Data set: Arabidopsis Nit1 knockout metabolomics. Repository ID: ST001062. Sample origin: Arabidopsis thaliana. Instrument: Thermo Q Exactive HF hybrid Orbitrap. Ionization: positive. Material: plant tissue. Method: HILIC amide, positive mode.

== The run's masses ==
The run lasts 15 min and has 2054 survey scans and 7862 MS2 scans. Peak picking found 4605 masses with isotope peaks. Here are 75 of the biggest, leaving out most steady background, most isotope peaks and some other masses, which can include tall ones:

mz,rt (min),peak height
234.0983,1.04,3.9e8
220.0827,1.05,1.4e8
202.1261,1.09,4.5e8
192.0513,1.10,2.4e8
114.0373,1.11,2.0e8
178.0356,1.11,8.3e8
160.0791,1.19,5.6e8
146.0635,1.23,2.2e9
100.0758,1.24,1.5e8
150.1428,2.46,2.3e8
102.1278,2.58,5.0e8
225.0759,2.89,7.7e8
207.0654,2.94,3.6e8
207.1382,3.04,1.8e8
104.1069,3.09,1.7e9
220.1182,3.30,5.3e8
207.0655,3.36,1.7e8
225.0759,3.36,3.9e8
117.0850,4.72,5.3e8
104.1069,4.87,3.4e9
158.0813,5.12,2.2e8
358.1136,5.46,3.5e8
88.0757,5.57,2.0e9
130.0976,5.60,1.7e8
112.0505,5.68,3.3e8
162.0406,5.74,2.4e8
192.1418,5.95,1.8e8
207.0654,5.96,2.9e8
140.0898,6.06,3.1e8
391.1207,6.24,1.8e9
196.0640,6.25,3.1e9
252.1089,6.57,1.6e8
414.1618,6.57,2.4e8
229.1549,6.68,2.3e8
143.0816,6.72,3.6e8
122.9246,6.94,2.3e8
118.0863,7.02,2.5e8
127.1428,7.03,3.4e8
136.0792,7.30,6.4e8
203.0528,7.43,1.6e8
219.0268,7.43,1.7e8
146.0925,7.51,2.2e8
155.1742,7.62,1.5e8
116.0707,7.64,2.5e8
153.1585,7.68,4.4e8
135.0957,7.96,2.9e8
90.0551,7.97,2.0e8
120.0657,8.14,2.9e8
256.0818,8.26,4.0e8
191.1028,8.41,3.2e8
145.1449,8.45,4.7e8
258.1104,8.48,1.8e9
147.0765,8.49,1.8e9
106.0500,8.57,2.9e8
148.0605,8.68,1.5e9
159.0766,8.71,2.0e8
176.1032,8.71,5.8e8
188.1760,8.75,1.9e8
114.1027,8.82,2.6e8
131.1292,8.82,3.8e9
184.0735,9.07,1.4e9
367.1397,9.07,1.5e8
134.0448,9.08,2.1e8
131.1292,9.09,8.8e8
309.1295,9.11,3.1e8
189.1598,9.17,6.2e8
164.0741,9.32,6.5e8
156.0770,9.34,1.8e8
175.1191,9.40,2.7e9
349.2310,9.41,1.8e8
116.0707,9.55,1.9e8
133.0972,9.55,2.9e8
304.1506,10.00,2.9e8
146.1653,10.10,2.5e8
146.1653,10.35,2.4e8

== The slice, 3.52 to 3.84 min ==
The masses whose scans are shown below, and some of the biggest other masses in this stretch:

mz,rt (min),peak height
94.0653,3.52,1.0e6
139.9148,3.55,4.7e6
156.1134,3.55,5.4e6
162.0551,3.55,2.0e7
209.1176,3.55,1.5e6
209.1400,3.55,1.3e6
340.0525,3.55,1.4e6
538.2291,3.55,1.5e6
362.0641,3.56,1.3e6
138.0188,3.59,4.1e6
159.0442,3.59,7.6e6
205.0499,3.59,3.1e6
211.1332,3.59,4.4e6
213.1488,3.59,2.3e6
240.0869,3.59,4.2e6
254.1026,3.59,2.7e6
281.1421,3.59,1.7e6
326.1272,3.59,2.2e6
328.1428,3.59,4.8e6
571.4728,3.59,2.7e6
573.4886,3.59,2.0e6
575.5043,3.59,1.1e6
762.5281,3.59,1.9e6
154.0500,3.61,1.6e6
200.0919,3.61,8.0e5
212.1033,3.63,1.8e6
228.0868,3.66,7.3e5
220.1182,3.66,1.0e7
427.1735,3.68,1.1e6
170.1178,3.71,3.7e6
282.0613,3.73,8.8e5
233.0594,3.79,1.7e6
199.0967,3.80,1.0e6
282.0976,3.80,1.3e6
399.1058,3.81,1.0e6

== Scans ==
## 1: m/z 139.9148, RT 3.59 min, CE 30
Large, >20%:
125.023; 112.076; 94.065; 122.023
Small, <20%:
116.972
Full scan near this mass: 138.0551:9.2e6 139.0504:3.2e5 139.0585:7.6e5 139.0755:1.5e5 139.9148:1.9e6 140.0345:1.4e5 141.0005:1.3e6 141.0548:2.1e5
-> No formula scored well. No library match.

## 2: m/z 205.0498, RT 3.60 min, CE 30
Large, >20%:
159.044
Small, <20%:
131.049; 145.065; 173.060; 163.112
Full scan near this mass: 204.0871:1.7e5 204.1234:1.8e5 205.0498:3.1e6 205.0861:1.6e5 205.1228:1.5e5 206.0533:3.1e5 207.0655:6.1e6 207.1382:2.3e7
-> Tentatively 2-(2-oxochromen-8-yl)acetic acid, O=C(O)Cc1cccc2ccc(=O)oc12 (C11H8O4, [M+H]+). (p = 0.56).
Annotated peaks: 131.049 = C9H7O+ loss of C2H2O3; 159.044 = C10H7O2+ loss of CH2O2
Ranked candidates for C11H8O4 [M+H]+: 2-(2-oxochromen-8-yl)acetic acid, O=C(O)Cc1cccc2ccc(=O)oc12 (0.56); 2-(1-oxoisochromen-3-yl)acetic acid, O=C(O)Cc1cc2ccccc2c(=O)o1 (0.04); 2-(2-oxochromen-3-yl)acetic acid, O=C(O)Cc1cc2ccccc2oc1=O (0.04); other (0.36)

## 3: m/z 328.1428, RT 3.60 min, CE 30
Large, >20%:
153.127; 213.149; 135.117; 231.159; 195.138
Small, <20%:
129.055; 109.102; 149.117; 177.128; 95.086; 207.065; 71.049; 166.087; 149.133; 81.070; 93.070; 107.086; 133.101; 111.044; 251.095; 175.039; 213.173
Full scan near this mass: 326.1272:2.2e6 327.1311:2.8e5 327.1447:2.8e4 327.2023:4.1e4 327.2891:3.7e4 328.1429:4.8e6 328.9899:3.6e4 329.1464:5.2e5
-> Ion C12H26NO7S+, likely [M+NH4]+ of C12H22O7S; structure open. (p = 0.78).
Annotated peaks: 71.049 = C4H7O+; 81.070 = C6H9+; 93.070 = C7H9+; 95.086 = C7H11+; 107.086 = C8H11+; 109.102 = C8H13+; 111.044 = C6H7O2+; 129.055 = C6H9O3+; 133.101 = C10H13+; 135.117 = C10H15+; 149.117 = C7H17O3+; 149.133 = C11H17+; 153.127 = C10H17O+; 166.087 = C9H12NO2+; 177.128 = C12H17O+; 231.159 = C12H23O4+ loss of H3NO3S; 251.095 = C10H19O5S+ loss of C2H7NO2

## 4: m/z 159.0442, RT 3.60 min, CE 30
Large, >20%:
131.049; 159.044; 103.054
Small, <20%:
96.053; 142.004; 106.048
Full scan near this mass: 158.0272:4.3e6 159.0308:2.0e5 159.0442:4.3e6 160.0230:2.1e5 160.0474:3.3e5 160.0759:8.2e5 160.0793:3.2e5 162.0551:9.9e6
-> Composition C10H7O2+; not identified further. May be an in-source fragment. (p = 1.00).
Annotated peaks: 103.054 = C8H7+ loss of C2O2; 131.049 = C9H7O+ loss of CO; 159.044 = C10H7O2+ precursor

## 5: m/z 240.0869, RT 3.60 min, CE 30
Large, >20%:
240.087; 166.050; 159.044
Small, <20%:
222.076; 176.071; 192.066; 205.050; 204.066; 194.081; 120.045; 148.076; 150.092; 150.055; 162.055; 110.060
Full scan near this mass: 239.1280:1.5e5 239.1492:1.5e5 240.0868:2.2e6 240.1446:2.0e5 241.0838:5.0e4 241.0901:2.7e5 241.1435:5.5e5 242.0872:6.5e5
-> Ion C11H14NO5+, likely [M+H]+ of C11H13NO5; structure open. (p = 0.96).
Annotated peaks: 159.044 = C10H7O2+; 166.050 = C8H8NO3+ loss of C3H6O2; 176.071 = C10H10NO2+ loss of CH2O2 + H2O; 192.066 = C10H10NO3+ loss of CH4O2; 194.081 = C10H12NO3+ loss of CH2O2; 204.066 = C11H10NO3+ loss of 2 H2O; 205.050 = C11H9O4+ loss of H2O + NH3; 222.076 = C11H12NO4+ loss of H2O; 240.087 = C11H14NO5+ precursor

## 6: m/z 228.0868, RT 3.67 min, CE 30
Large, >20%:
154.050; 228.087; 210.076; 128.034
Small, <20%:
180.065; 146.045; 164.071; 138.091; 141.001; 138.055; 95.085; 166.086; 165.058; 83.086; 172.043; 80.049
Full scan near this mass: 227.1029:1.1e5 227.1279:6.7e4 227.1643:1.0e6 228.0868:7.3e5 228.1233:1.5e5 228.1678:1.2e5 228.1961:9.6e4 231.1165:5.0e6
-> Composition C10H14NO5+; not identified further. (p = 0.99).
Annotated peaks: 95.085 = C7H11+; 128.034 = C5H6NO3+; 138.055 = C7H8NO2+ loss of C3H6O3; 138.091 = C8H12NO+ loss of C2H2O4; 146.045 = C5H8NO4+ loss of C5H6O; 154.050 = C7H8NO3+ loss of C3H6O2; 164.071 = C9H10NO2+ loss of CH2O2 + H2O; 180.065 = C9H10NO3+ loss of CH4O2; 210.076 = C10H12NO4+ loss of H2O; 228.087 = C10H14NO5+ precursor

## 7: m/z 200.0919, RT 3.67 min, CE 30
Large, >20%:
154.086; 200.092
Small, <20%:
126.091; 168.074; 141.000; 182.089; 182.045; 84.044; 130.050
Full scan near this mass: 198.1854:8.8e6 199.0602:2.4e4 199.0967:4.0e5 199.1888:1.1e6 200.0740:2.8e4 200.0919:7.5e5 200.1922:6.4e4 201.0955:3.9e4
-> Composition C9H14NO4+; not identified further. (p = 1.00). Class: Carboxylic acids and derivatives.
Annotated peaks: 126.091 = C7H12NO+ loss of C2H2O3; 154.086 = C8H12NO2+ loss of CH2O2; 200.092 = C9H14NO4+ precursor

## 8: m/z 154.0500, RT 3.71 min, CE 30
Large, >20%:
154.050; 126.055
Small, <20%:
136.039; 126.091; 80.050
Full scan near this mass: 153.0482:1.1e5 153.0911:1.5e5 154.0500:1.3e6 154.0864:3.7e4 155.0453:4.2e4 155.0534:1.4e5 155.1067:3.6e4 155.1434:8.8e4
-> Composition C7H8NO3+; not identified further. (p = 0.99).
Annotated peaks: 126.055 = C6H8NO2+ loss of CO; 136.039 = C7H6NO2+ loss of H2O; 154.050 = C7H8NO3+ precursor

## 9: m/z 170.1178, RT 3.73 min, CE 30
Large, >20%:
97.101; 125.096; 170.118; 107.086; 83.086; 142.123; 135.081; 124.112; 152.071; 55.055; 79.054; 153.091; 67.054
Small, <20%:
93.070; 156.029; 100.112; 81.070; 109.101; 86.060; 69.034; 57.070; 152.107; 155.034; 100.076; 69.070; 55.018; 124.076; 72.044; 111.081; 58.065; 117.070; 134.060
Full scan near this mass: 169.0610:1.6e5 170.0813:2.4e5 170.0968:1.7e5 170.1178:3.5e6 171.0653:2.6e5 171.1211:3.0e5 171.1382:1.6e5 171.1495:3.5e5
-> Composition C9H16NO2+; not identified further. (p = 1.00).
Annotated peaks: 55.018 = C3H3O+; 55.055 = C4H7+; 57.070 = C4H9+; 67.054 = C5H7+; 69.034 = C4H5O+; 69.070 = C5H9+; 79.054 = C6H7+ loss of C3H9NO2; 81.070 = C6H9+ loss of C3H7NO2; 83.086 = C6H11+ loss of C3H5NO2; 86.060 = C4H8NO+ loss of C5H8O; 93.070 = C7H9+ loss of C2H7NO2; 97.101 = C7H13+ loss of C2H3NO2; 100.076 = C5H10NO+ loss of C4H6O; 100.112 = C6H14N+ loss of C3H2O2; 107.086 = C8H11+ loss of CH5NO2; 109.101 = C8H13+ loss of CH3NO2; 124.076 = C7H10NO+ loss of C2H6O; 124.112 = C8H14N+ loss of CH2O2; 125.096 = C8H13O+ loss of CH3NO; 135.081 = C9H11O+ loss of H2O + NH3; 142.123 = C8H16NO+ loss of CO; 152.107 = C9H14NO+ loss of H2O; 153.091 = C9H13O2+ loss of NH3; 170.118 = C9H16NO2+ precursor

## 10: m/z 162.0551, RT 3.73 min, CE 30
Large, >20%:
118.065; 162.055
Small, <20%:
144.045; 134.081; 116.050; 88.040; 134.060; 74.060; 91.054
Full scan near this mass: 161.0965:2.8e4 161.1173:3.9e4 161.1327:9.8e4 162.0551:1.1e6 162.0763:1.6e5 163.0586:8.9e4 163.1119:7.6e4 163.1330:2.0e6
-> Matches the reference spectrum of Indole-3-carboxylic acid. Formula C9H7NO2, ion [M+H]+, structure O=C(O)c1c[nH]c2ccccc12.
Annotated peaks: 91.054 = C7H7+ loss of C2HNO2; 116.050 = C8H6N+ loss of CH2O2; 118.065 = C8H8N+ loss of CO2; 134.060 = C8H8NO+ loss of CO; 144.045 = C9H6NO+ loss of H2O; 162.055 = C9H8NO2+ precursor

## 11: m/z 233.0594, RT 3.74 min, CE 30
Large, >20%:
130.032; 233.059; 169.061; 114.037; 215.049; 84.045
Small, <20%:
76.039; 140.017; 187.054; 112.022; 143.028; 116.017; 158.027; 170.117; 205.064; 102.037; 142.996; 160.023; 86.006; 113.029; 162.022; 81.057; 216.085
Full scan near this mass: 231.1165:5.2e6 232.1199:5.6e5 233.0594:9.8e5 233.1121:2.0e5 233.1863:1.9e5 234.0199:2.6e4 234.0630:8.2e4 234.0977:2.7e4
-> Composition C8H13N2O4S+; not identified further. (p = 0.99). Class: Carboxylic acids and derivatives.
Annotated peaks: 76.039 = C2H6NO2+; 84.045 = C4H6NO+; 102.037 = C4H8NS+; 112.022 = C5H6NS+; 114.037 = C5H8NS+; 116.017 = C4H6NOS+; 130.032 = C5H8NOS+; 140.017 = C6H6NOS+ loss of C2H7NO3; 143.028 = C5H7N2OS+ loss of C3H6O3; 158.027 = C6H8NO2S+ loss of C2H5NO2; 169.061 = C7H9N2O3+ loss of CH4OS; 187.054 = C7H11N2O2S+ loss of CH2O2; 205.064 = C7H13N2O3S+ loss of CO; 215.049 = C8H11N2O3S+ loss of H2O; 233.059 = C8H13N2O4S+ precursor

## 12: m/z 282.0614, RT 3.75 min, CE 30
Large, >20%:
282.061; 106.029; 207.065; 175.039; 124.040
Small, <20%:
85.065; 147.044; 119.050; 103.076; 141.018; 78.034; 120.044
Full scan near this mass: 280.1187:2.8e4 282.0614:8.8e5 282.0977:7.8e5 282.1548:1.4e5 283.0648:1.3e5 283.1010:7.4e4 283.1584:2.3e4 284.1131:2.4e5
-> Best ion formula, uncertain: C12H12NO7+. (p = 0.82) The spectrum may be mixed.
Annotated peaks: 78.034 = C5H4N+; 106.029 = C6H4NO+; 119.050 = C8H7O+; 124.040 = C6H6NO2+; 141.018 = C6H5O4+; 147.044 = C9H7O2+; 175.039 = C10H7O3+; 207.065 = C11H11O4+ loss of CHNO3; 282.061 = C12H12NO7+ precursor
Ranked candidates for C12H11NO7 [M+H]+: O=C1OC(C(O)COC(=O)c2cccnc2)C(O)=C1O (0.17); O=C1OC(C(O)CO)C(OC(=O)c2cccnc2)=C1O (0.14); other (0.69)

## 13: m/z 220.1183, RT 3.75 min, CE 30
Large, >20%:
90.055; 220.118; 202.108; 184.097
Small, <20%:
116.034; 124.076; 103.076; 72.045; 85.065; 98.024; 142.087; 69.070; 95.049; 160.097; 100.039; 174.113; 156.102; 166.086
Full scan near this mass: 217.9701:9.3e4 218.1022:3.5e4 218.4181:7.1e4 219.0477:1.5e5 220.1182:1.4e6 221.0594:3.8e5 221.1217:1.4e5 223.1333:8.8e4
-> pantothenic acid, C9H17NO5, [M+H]+, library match (level 2). SMILES CC(C)(CO)C(O)C(=O)NCCC(=O)O.
Annotated peaks: 69.070 = C5H9+; 72.045 = C3H6NO+; 85.065 = C5H9O+; 90.055 = C3H8NO2+; 95.049 = C6H7O+; 98.024 = C4H4NO2+; 100.039 = C4H6NO2+; 103.076 = C5H11O2+ (*C(O)C(C)(C)CO); 116.034 = C4H6NO3+ (*C(=O)NCCC(=O)O); 124.076 = C7H10NO+; 142.087 = C7H12NO2+ loss of C2H6O3; 156.102 = C8H14NO2+ loss of CH2O2 + H2O; 160.097 = C7H14NO3+ (*CNC(=O)C(O)C(C)(C)CO); 166.086 = C9H12NO2+ loss of 3 H2O; 174.113 = C8H16NO3+ loss of CH2O2; 184.097 = C9H14NO3+ loss of 2 H2O; 202.108 = C9H16NO4+ loss of H2O; 220.118 = C9H18NO5+ precursor

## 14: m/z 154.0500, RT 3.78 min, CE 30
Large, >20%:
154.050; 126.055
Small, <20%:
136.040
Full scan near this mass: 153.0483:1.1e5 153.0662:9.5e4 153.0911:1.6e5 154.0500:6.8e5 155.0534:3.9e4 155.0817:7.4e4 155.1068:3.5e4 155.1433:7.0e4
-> Ion C7H8NO3+, likely [M+H]+ of C7H7NO3; structure open. (p = 0.99). Class: Pyridines and derivatives.
Annotated peaks: 126.055 = C6H8NO2+ loss of CO; 154.050 = C7H8NO3+ precursor

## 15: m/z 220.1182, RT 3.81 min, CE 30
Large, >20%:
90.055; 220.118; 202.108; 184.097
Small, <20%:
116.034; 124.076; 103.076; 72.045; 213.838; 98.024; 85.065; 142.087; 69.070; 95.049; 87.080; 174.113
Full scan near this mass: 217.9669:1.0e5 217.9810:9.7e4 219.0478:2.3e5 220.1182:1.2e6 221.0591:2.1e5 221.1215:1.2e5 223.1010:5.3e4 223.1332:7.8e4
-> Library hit: pantothenic acid; C9H17NO5; [M+H]+; CC(C)(CO)C(O)C(=O)NCCC(=O)O.
Annotated peaks: 69.070 = C5H9+; 72.045 = C3H6NO+; 85.065 = C5H9O+; 87.080 = C5H11O+; 90.055 = C3H8NO2+; 95.049 = C6H7O+; 98.024 = C4H4NO2+; 103.076 = C5H11O2+ (*C(O)C(C)(C)CO); 116.034 = C4H6NO3+ (*C(=O)NCCC(=O)O); 124.076 = C7H10NO+; 142.087 = C7H12NO2+ loss of C2H6O3; 174.113 = C8H16NO3+ loss of CH2O2; 184.097 = C9H14NO3+ loss of 2 H2O; 202.108 = C9H16NO4+ loss of H2O; 220.118 = C9H18NO5+ precursor

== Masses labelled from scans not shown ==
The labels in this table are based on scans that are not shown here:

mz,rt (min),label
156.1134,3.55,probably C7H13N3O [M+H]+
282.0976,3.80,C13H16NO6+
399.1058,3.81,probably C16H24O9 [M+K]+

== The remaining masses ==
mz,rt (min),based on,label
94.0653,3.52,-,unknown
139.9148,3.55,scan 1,unknown
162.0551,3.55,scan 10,"putatively Indole-3-carboxylic acid, C9H7NO2 [M+H]+"
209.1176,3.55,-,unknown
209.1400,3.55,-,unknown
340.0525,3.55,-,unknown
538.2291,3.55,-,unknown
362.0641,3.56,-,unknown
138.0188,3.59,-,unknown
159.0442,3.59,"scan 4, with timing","C10H7O2+, probably an in-source fragment of the molecule that gives 240.0869 (C11H13NO5)"
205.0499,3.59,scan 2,"tentatively 2-(2-oxochromen-8-yl)acetic acid, C11H8O4 [M+H]+"
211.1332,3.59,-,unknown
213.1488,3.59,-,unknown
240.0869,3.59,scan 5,probably C11H13NO5 [M+H]+
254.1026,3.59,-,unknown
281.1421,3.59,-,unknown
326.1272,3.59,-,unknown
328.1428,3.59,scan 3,probably C12H22O7S [M+NH4]+
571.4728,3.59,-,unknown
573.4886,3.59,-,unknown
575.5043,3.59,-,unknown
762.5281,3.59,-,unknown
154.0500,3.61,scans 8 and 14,probably C7H7NO3 [M+H]+
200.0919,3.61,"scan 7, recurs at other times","C9H14NO4+ (perhaps background, or a peak's tail)"
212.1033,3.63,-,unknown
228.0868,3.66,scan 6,C10H14NO5+
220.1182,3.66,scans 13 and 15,"putatively pantothenic acid, C9H17NO5 [M+H]+"
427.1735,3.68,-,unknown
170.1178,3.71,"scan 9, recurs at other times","C9H16NO2+ (perhaps background, or a peak's tail)"
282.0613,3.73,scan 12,tentatively C12H12NO7+ (the spectrum may be mixed)
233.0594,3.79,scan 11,C8H13N2O4S+
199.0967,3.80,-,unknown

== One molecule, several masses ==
- At 3.59 min, 2 masses probably come from one molecule, C11H13NO5: 240.0869 [M+H]+ and 159.0442 fragment.